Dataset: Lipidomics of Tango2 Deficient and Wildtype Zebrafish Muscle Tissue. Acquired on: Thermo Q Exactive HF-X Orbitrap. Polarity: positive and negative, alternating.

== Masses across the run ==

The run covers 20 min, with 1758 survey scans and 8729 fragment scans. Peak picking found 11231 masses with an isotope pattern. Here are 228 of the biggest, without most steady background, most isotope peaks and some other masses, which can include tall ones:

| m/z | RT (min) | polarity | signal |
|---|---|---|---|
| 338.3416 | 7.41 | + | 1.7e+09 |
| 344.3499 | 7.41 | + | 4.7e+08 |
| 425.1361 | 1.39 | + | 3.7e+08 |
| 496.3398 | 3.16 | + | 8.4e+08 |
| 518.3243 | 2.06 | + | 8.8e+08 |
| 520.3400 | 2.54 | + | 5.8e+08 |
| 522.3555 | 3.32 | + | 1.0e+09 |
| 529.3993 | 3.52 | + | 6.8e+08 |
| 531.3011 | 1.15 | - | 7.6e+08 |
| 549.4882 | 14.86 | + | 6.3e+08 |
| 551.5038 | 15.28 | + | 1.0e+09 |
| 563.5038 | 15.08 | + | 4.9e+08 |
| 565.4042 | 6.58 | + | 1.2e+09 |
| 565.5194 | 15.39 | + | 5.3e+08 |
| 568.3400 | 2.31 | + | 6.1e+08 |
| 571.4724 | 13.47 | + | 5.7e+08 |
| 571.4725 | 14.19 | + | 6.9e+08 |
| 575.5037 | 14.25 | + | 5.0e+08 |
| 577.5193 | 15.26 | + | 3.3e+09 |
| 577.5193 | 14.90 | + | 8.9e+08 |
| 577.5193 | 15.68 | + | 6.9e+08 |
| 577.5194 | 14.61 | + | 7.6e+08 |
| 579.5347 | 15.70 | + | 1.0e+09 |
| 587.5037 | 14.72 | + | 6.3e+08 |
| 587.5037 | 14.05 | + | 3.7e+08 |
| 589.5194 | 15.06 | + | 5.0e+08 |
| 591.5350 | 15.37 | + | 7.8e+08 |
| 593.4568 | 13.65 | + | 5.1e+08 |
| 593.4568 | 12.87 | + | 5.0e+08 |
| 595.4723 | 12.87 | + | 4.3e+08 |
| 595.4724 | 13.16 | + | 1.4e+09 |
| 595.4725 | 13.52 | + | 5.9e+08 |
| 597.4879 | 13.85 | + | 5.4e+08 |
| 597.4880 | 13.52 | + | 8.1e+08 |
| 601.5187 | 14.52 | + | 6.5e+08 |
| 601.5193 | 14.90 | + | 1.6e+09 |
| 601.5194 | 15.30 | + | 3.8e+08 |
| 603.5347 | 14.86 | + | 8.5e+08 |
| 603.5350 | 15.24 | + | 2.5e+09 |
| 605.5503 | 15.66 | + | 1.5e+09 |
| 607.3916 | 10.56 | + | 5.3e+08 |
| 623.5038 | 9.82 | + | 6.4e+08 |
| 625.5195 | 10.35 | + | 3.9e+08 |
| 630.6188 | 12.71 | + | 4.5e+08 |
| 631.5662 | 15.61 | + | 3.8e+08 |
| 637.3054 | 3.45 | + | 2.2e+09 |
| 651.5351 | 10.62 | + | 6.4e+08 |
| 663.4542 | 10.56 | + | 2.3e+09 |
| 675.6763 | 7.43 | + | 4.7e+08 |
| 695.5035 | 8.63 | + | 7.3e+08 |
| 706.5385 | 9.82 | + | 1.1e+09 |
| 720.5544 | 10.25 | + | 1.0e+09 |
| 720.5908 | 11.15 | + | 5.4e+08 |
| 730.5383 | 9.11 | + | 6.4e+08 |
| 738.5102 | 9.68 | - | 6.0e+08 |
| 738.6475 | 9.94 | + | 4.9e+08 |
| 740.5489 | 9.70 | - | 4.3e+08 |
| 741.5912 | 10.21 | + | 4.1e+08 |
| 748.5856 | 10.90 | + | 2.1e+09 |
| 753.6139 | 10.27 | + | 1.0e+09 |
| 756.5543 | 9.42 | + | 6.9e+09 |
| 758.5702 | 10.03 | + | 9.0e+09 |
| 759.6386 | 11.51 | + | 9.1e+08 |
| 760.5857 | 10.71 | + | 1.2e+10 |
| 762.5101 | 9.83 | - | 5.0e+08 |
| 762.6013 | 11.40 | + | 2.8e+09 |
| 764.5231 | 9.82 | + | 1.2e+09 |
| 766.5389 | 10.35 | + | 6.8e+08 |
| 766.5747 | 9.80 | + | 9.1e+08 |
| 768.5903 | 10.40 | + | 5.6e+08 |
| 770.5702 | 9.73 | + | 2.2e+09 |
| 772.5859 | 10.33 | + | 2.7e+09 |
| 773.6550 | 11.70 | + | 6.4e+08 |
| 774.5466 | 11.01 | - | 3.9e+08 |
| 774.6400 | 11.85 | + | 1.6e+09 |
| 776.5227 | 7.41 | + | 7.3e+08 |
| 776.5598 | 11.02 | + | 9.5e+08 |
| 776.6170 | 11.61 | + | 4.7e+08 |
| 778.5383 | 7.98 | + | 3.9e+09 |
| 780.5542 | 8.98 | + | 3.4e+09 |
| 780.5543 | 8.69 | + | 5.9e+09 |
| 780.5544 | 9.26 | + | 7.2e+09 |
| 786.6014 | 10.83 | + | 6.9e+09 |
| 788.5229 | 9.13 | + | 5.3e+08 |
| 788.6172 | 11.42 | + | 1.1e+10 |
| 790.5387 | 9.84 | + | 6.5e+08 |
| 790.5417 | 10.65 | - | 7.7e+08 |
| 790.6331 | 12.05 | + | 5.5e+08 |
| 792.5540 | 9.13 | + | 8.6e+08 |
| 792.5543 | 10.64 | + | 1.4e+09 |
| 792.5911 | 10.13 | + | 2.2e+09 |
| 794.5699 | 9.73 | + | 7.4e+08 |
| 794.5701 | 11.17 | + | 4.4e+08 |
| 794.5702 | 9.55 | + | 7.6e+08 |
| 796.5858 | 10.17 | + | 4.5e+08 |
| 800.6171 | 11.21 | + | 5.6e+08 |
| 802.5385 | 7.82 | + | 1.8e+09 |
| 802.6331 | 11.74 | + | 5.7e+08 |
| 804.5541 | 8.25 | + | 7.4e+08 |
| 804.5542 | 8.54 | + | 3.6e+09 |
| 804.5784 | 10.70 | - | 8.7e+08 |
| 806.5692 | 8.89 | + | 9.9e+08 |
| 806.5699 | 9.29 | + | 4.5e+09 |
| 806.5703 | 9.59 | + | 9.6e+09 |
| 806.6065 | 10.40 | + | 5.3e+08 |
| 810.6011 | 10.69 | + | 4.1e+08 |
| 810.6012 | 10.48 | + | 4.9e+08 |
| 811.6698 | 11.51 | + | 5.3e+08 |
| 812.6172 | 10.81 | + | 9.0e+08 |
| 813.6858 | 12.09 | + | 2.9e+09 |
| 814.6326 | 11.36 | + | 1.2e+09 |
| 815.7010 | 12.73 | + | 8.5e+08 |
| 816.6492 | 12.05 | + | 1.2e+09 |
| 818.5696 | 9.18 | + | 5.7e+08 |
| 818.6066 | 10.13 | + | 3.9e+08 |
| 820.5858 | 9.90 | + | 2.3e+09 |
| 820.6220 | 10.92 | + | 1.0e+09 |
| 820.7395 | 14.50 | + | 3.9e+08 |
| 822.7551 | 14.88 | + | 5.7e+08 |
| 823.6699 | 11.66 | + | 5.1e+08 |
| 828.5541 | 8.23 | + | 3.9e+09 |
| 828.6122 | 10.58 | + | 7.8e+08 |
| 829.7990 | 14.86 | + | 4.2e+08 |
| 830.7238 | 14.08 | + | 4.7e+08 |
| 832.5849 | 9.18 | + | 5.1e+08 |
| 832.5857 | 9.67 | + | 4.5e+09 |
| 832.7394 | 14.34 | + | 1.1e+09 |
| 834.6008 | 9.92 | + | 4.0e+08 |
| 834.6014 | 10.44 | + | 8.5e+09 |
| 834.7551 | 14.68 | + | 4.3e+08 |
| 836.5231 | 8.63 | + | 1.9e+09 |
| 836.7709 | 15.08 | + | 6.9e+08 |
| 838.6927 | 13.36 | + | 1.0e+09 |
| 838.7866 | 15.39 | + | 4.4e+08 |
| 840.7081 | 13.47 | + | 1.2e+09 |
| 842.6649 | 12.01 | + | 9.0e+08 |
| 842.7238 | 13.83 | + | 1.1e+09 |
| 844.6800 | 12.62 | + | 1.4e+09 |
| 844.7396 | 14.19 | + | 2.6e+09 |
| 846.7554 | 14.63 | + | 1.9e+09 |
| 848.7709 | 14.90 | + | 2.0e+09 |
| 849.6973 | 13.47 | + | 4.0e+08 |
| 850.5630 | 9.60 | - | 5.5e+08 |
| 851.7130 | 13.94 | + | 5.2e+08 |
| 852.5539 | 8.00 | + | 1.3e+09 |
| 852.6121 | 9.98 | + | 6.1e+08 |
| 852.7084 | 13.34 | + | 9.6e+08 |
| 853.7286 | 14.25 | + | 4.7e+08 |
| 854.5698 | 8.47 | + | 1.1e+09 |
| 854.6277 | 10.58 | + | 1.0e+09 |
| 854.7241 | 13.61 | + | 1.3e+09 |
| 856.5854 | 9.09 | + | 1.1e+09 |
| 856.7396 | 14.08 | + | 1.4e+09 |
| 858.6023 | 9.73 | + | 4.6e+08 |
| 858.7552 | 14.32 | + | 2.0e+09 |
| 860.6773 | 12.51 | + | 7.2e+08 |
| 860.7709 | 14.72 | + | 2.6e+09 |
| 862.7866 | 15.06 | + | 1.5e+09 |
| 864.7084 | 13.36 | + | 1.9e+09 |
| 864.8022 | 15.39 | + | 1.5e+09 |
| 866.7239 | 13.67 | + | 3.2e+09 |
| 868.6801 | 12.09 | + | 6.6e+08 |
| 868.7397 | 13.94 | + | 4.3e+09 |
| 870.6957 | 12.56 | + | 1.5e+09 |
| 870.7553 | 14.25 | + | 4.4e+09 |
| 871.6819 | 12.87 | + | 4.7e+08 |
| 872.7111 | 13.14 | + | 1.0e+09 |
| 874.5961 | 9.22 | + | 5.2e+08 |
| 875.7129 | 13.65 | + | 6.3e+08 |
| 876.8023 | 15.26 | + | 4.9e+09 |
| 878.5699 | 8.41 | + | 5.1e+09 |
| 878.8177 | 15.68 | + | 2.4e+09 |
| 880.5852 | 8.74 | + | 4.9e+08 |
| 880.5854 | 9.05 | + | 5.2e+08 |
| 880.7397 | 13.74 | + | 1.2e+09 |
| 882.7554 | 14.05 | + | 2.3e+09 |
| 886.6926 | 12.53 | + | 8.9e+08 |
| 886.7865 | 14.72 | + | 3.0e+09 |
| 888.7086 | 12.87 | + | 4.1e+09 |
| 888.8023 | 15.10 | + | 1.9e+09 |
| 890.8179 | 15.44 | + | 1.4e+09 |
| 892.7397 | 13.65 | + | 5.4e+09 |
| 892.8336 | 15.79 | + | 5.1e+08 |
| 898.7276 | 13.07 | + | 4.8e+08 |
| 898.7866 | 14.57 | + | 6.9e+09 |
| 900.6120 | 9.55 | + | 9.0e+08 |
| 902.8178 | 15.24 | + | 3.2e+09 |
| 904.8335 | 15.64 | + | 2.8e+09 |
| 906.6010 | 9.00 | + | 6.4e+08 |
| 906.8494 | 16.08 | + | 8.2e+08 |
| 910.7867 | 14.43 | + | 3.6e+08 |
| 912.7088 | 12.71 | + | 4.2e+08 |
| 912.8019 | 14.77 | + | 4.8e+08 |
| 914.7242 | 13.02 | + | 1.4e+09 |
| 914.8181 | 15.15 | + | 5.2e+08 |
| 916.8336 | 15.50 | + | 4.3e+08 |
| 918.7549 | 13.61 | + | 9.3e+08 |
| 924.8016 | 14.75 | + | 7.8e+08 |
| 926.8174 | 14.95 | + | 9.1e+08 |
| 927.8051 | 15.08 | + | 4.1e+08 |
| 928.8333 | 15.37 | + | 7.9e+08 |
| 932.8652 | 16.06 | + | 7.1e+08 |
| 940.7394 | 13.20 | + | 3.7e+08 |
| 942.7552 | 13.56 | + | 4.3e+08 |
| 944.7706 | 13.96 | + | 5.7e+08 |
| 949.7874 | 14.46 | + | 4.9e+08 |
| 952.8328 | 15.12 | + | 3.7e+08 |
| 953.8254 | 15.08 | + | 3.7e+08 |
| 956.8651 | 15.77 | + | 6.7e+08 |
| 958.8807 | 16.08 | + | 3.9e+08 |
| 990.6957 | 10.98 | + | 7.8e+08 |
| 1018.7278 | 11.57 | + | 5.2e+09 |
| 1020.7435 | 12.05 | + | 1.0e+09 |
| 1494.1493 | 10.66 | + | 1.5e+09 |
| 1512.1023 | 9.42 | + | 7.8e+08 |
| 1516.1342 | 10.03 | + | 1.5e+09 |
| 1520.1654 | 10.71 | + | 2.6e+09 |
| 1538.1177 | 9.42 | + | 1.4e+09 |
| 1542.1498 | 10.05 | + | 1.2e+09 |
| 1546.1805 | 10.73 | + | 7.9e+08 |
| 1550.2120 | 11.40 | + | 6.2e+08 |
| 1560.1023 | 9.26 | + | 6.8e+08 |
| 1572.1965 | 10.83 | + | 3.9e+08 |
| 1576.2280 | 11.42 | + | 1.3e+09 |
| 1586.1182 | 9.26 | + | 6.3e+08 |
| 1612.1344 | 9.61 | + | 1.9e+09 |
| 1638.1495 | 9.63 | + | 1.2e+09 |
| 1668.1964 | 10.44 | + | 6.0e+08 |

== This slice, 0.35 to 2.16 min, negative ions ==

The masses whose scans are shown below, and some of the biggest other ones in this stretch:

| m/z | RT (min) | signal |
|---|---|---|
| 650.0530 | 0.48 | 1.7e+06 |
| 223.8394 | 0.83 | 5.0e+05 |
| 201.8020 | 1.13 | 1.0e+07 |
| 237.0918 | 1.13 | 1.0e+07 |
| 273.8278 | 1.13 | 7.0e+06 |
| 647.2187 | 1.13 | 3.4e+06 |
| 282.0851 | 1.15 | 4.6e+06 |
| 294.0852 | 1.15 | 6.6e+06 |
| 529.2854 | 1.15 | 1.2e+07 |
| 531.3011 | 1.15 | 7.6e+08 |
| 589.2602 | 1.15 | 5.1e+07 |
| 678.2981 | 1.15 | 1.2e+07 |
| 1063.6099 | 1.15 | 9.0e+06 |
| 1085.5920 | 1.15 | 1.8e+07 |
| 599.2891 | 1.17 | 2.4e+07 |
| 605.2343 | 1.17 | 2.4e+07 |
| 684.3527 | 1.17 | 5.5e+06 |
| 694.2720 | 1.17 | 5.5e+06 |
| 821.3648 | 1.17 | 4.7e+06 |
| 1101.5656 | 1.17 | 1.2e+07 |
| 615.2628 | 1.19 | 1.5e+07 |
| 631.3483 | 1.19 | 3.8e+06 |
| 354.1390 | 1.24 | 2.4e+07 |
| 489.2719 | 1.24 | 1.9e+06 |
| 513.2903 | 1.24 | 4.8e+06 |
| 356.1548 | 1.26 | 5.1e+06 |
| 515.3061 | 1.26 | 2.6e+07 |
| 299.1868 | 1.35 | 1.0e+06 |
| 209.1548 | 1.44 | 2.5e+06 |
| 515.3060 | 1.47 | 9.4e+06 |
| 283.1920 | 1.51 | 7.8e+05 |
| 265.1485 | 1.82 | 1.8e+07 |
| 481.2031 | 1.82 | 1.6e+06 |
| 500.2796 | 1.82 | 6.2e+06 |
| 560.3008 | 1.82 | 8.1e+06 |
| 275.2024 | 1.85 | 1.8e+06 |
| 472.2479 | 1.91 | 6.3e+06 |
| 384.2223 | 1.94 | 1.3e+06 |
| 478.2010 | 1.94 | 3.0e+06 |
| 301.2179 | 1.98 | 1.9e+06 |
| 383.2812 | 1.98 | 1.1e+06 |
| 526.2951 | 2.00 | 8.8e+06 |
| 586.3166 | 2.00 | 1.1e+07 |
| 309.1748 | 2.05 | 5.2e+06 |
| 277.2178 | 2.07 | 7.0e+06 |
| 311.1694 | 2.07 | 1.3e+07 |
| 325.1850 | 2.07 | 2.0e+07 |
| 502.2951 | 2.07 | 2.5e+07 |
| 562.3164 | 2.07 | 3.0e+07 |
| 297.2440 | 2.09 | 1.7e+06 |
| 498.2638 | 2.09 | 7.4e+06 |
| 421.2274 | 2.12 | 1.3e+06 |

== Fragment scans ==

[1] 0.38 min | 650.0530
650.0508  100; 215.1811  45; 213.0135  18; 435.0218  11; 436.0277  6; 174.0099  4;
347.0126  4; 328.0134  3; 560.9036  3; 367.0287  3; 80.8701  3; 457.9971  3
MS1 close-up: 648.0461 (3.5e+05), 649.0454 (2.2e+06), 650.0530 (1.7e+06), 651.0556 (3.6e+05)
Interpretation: Ranked ion formulas (unconfirmed): C19H26NO20P2- 0.76. If right, neutral C19H27NO20P2, [M-H]-. If C19H26NO20P2-: assigned product ions: 457.9971 C5H18NO19P2-, 436.0277 C7H20NO16P2-, 367.0287 C8H16O14P-, 174.0099 C2H10NO4P2-.

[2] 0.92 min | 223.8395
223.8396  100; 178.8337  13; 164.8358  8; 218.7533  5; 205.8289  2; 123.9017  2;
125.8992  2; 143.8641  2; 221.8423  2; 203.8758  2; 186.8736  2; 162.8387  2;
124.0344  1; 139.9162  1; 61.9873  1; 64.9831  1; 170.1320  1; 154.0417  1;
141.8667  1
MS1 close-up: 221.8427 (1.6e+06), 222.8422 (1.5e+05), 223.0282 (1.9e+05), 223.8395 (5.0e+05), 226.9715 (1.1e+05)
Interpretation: Reads as inorganic or metal-containing ion. (p = 0.80)

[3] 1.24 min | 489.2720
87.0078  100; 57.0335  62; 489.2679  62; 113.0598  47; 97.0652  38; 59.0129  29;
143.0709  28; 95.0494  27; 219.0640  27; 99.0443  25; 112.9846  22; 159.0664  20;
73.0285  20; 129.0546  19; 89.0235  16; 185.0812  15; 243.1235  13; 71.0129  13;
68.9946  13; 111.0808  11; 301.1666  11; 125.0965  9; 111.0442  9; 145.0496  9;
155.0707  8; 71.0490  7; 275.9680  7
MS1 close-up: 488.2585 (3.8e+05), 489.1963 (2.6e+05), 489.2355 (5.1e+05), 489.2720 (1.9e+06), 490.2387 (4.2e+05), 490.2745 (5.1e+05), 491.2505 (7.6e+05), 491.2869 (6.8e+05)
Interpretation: Ranked ion formulas (unconfirmed): C25H37N4O6- 0.24.

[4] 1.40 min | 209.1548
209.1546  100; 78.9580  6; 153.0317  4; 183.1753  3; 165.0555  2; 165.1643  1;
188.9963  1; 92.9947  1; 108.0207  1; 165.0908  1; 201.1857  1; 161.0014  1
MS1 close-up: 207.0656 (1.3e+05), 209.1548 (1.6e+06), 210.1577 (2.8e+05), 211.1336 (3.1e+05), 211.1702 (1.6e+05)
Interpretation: Best ion formula, uncertain: C13H21O2-. Another ion of the same compound would help confirm this.

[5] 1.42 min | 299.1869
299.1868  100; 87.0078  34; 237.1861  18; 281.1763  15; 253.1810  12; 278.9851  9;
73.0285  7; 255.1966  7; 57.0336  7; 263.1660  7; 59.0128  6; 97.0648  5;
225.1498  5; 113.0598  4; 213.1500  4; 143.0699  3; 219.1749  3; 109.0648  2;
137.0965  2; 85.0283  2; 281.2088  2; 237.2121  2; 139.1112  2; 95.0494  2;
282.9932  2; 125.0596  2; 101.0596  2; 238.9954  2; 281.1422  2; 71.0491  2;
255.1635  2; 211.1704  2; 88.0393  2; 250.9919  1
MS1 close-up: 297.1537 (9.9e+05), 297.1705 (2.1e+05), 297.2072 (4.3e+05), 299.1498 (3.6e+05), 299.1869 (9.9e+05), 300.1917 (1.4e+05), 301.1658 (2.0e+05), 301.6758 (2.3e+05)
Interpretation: Neutral losses: H2O to 281.1763, 2 H2O to 263.1660.

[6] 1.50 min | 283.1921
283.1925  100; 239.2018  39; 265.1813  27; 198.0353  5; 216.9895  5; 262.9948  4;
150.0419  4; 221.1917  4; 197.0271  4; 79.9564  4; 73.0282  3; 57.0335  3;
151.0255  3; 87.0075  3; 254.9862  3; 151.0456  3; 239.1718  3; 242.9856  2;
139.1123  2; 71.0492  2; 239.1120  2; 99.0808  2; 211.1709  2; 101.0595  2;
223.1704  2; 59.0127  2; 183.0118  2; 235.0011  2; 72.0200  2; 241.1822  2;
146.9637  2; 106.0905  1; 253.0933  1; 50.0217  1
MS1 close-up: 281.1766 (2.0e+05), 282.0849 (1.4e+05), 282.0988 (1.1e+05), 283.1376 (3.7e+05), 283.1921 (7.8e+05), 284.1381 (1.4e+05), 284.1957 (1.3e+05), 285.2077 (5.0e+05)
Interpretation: Likely formula C16H28O4 ([M-H]-, ion C16H27O4-). (p = 0.80).
Peak formulas, by exact mass: 211.1709: C13H23O2-; 221.1917: C15H25O-; 223.1704: C14H23O2-; 239.2018: C15H27O2-; 241.1822: C14H25O3-; 265.1813: C16H25O3-; 283.1925: precursor

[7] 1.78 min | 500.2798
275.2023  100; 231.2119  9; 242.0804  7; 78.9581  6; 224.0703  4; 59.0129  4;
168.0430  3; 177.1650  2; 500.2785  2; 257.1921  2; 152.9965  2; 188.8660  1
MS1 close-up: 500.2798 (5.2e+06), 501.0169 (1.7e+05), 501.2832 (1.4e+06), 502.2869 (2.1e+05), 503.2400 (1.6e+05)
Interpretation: Likely formula C25H44NO7P ([M-H]-, ion C25H43NO7P-). (p = 0.75). Likely class: Glycerophospholipids.
Candidates for C25H44NO7P [M-H]-, with the chance of each: CCC=CCC=CCC=CCC=CCCCCC(=O)OCC(O)COP(=O)(O)OCCN(C)C (in silico) 15%; something else 85%
Peak formulas, by exact mass: 224.0703: C7H15NO5P-; 231.2119: C17H27-; 242.0804: C7H17NO6P-; 275.2023: C18H27O2-; 500.2785: precursor

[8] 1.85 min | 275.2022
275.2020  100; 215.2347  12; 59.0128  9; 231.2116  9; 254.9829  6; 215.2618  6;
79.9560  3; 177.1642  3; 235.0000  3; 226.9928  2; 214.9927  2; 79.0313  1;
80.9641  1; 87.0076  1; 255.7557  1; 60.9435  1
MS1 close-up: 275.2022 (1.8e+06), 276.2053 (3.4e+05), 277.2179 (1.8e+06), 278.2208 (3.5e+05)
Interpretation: Elutes with scan 7, whose fragments include this mass, so it may be a piece broken off in the ion source. From this scan alone: Composition C18H27O2-; not identified further. Possibly formed in the source.

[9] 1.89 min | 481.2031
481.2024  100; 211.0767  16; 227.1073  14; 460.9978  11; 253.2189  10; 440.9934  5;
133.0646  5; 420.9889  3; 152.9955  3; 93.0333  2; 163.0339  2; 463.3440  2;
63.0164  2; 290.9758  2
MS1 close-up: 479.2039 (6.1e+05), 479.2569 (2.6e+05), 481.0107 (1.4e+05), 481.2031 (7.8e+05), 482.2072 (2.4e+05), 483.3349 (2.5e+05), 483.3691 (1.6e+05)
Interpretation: Tentatively bis[4-[2-(4-hydroxyphenyl)propan-2-yl]phenyl] carbonate, CC(C)(c1ccc(O)cc1)c1ccc(OC(=O)Oc2ccc(C(C)(C)c3ccc(O)cc3)cc2)cc1 (C31H30O5, [M-H]-).

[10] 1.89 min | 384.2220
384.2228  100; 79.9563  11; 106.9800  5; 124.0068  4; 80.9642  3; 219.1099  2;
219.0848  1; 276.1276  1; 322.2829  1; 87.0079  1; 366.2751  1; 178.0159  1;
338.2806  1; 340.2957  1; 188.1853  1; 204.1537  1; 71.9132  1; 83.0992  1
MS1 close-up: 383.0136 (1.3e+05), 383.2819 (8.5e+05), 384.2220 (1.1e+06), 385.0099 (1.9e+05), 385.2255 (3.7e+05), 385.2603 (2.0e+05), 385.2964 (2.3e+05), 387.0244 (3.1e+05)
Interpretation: Best ion formula, uncertain: C20H34NO4S-.

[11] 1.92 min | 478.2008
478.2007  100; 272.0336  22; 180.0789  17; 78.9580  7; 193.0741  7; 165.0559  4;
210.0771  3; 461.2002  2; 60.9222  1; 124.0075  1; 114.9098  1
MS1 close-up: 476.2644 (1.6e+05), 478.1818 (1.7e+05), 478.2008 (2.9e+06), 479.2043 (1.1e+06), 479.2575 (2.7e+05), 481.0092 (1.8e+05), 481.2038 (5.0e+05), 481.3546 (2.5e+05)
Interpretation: Best ion formula, uncertain: C24H33NO7P-.

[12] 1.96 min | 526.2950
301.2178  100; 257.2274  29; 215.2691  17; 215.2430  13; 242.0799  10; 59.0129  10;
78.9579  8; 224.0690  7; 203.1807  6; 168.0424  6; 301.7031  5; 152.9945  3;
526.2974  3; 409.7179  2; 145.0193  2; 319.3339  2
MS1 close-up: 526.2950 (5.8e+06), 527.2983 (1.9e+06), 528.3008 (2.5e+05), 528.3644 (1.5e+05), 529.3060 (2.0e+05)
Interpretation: Best ion formula, uncertain: C27H45NO7P-. Another ion of the same compound would help confirm this. (p = 0.57).
Peak formulas, by exact mass: 203.1807: C15H23-; 301.2178: C20H29O2-; 526.2974: precursor

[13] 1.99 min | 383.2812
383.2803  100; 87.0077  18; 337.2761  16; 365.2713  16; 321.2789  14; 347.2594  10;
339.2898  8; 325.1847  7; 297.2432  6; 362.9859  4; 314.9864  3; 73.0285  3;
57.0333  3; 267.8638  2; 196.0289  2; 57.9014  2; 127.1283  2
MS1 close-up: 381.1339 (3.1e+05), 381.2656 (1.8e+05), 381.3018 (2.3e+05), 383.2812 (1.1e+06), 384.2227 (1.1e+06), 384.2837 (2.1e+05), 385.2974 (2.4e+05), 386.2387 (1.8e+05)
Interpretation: Neutral losses: H2O to 365.2713, CH2O2 to 337.2761.

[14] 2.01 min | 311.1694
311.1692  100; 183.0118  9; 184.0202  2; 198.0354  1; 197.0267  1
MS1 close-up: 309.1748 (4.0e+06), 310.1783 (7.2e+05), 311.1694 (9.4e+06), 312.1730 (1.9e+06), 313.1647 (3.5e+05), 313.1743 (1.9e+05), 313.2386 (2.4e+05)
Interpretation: Composition C17H27O3S-; not identified further. This scan alone may not settle the call.

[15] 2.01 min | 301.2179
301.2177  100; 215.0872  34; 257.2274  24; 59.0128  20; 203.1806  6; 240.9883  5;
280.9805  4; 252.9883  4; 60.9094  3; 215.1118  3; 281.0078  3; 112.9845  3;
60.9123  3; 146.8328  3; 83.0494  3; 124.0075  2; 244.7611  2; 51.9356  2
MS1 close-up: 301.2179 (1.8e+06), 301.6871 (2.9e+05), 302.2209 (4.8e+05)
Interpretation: Appears at about the same time as scan 12, which has this ion among its fragments, so it may be a piece broken off in the ion source. Going by this scan only: Likely formula C20H30O2 ([M-H]-, ion C20H29O2-).

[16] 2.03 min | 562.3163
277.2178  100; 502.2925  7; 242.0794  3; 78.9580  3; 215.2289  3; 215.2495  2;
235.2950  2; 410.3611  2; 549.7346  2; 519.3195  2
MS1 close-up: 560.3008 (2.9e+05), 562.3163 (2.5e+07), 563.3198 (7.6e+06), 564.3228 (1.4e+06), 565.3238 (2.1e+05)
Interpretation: A weak lead: LPE 20:3, C25H46NO7P, [M+CH3COO]-. Another ion of the same compound would help confirm this. (p = 0.64).
Peak formulas, by exact mass: 277.2178: C18H29O2-

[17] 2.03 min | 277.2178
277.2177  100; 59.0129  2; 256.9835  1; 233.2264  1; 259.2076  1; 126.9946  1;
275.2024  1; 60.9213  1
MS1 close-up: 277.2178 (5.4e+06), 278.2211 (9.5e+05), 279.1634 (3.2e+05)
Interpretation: Appears at about the same time as scan 16, which has this ion among its fragments, so it may be a piece broken off in the ion source. From this scan alone: Composition C18H29O2-; not identified further.

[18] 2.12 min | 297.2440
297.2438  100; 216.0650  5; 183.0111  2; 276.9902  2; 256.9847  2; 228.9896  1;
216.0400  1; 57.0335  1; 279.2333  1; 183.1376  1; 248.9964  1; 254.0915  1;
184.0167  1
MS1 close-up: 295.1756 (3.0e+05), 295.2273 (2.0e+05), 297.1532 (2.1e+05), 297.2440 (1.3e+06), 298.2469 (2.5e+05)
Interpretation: Likely formula C18H34O3 ([M-H]-, ion C18H33O3-).

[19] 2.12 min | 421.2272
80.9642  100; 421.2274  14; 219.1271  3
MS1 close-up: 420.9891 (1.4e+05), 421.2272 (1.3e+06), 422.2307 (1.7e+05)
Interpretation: Best ion formula, uncertain: C20H37O7S-.

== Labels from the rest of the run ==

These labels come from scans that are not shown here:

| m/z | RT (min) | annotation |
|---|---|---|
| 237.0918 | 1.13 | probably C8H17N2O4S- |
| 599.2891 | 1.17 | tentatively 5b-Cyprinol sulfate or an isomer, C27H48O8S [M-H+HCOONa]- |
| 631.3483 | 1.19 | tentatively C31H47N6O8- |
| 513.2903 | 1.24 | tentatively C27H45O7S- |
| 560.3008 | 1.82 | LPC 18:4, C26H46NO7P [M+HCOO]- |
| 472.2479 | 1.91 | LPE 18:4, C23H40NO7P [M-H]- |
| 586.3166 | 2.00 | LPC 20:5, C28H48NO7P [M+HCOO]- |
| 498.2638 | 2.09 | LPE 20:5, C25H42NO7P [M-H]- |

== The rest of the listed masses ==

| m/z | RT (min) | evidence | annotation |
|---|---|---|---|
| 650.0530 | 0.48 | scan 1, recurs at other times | no label (perhaps background, or a peak's tail) |
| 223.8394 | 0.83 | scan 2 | probably an inorganic or metal-containing ion |
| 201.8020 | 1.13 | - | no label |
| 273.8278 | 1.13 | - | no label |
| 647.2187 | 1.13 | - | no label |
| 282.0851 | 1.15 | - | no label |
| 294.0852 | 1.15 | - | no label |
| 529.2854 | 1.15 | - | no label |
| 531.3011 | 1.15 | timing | probably [M-H]- of the molecule that gives 599.2891 (tentatively 5b-Cyprinol sulfate or an isomer) |
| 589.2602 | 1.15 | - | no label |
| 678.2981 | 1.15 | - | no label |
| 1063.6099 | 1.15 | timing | probably [2M-H]- of the molecule that gives 599.2891 (tentatively 5b-Cyprinol sulfate or an isomer) |
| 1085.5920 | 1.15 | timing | probably [2M+Na-2H]- of the molecule that gives 599.2891 (tentatively 5b-Cyprinol sulfate or an isomer) |
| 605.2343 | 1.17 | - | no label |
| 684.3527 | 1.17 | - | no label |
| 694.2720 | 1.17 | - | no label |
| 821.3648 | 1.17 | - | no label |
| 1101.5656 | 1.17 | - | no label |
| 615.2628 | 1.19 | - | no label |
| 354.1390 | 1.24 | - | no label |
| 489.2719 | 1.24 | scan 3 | no label |
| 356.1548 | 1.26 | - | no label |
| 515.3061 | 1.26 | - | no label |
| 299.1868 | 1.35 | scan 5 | no label |
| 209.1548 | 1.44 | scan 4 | tentatively C13H21O2- |
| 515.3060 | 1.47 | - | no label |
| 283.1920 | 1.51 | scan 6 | probably C16H28O4 [M-H]- |
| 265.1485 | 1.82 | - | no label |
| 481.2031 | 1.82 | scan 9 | tentatively bis[4-[2-(4-hydroxyphenyl)propan-2-yl]phenyl] carbonate, C31H30O5 [M-H]-, usually a lab contaminant |
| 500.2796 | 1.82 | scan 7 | probably C25H44NO7P [M-H]- |
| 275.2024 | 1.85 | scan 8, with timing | C18H27O2-, probably an in-source fragment of the molecule that gives 500.2796 (C25H44NO7P) |
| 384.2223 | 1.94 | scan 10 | tentatively C20H34NO4S- |
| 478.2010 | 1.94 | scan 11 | tentatively C24H33NO7P- |
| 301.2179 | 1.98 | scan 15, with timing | C20H29O2-, probably an in-source fragment of the molecule that gives 526.2951 (tentatively C27H45NO7P-) |
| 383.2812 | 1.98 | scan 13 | no label |
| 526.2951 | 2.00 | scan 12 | tentatively C27H45NO7P- |
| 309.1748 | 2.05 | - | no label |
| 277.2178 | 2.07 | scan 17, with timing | C18H29O2-, probably an in-source fragment of the molecule that gives 562.3164 (tentatively LPE 20:3) |
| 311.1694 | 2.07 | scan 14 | probably C17H27O3S- |
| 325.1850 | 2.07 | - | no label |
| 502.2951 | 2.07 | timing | probably [M-H]- of the molecule that gives 562.3164 (tentatively LPE 20:3) |
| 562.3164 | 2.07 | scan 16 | tentatively LPE 20:3, C25H46NO7P [M+CH3COO]- |
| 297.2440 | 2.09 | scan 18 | probably C18H34O3 [M-H]- |
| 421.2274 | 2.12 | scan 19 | tentatively C20H37O7S- |

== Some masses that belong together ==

- At 1.17 min, 4 masses probably come from one molecule, tentatively 5b-Cyprinol sulfate or an isomer (C27H48O8S): 599.2891 [M-H+HCOONa]-, 531.3011 [M-H]-, 1063.6099 [2M-H]- and 1085.5920 [2M+Na-2H]-.
- At 1.82 min, 2 masses probably come from one molecule, C25H44NO7P: 500.2796 [M-H]- and 275.2024 fragment.
- At 2.07 min, 3 masses probably come from one molecule, tentatively LPE 20:3 (C25H46NO7P): 562.3164 [M+CH3COO]-, 502.2951 [M-H]- and 277.2178 fragment.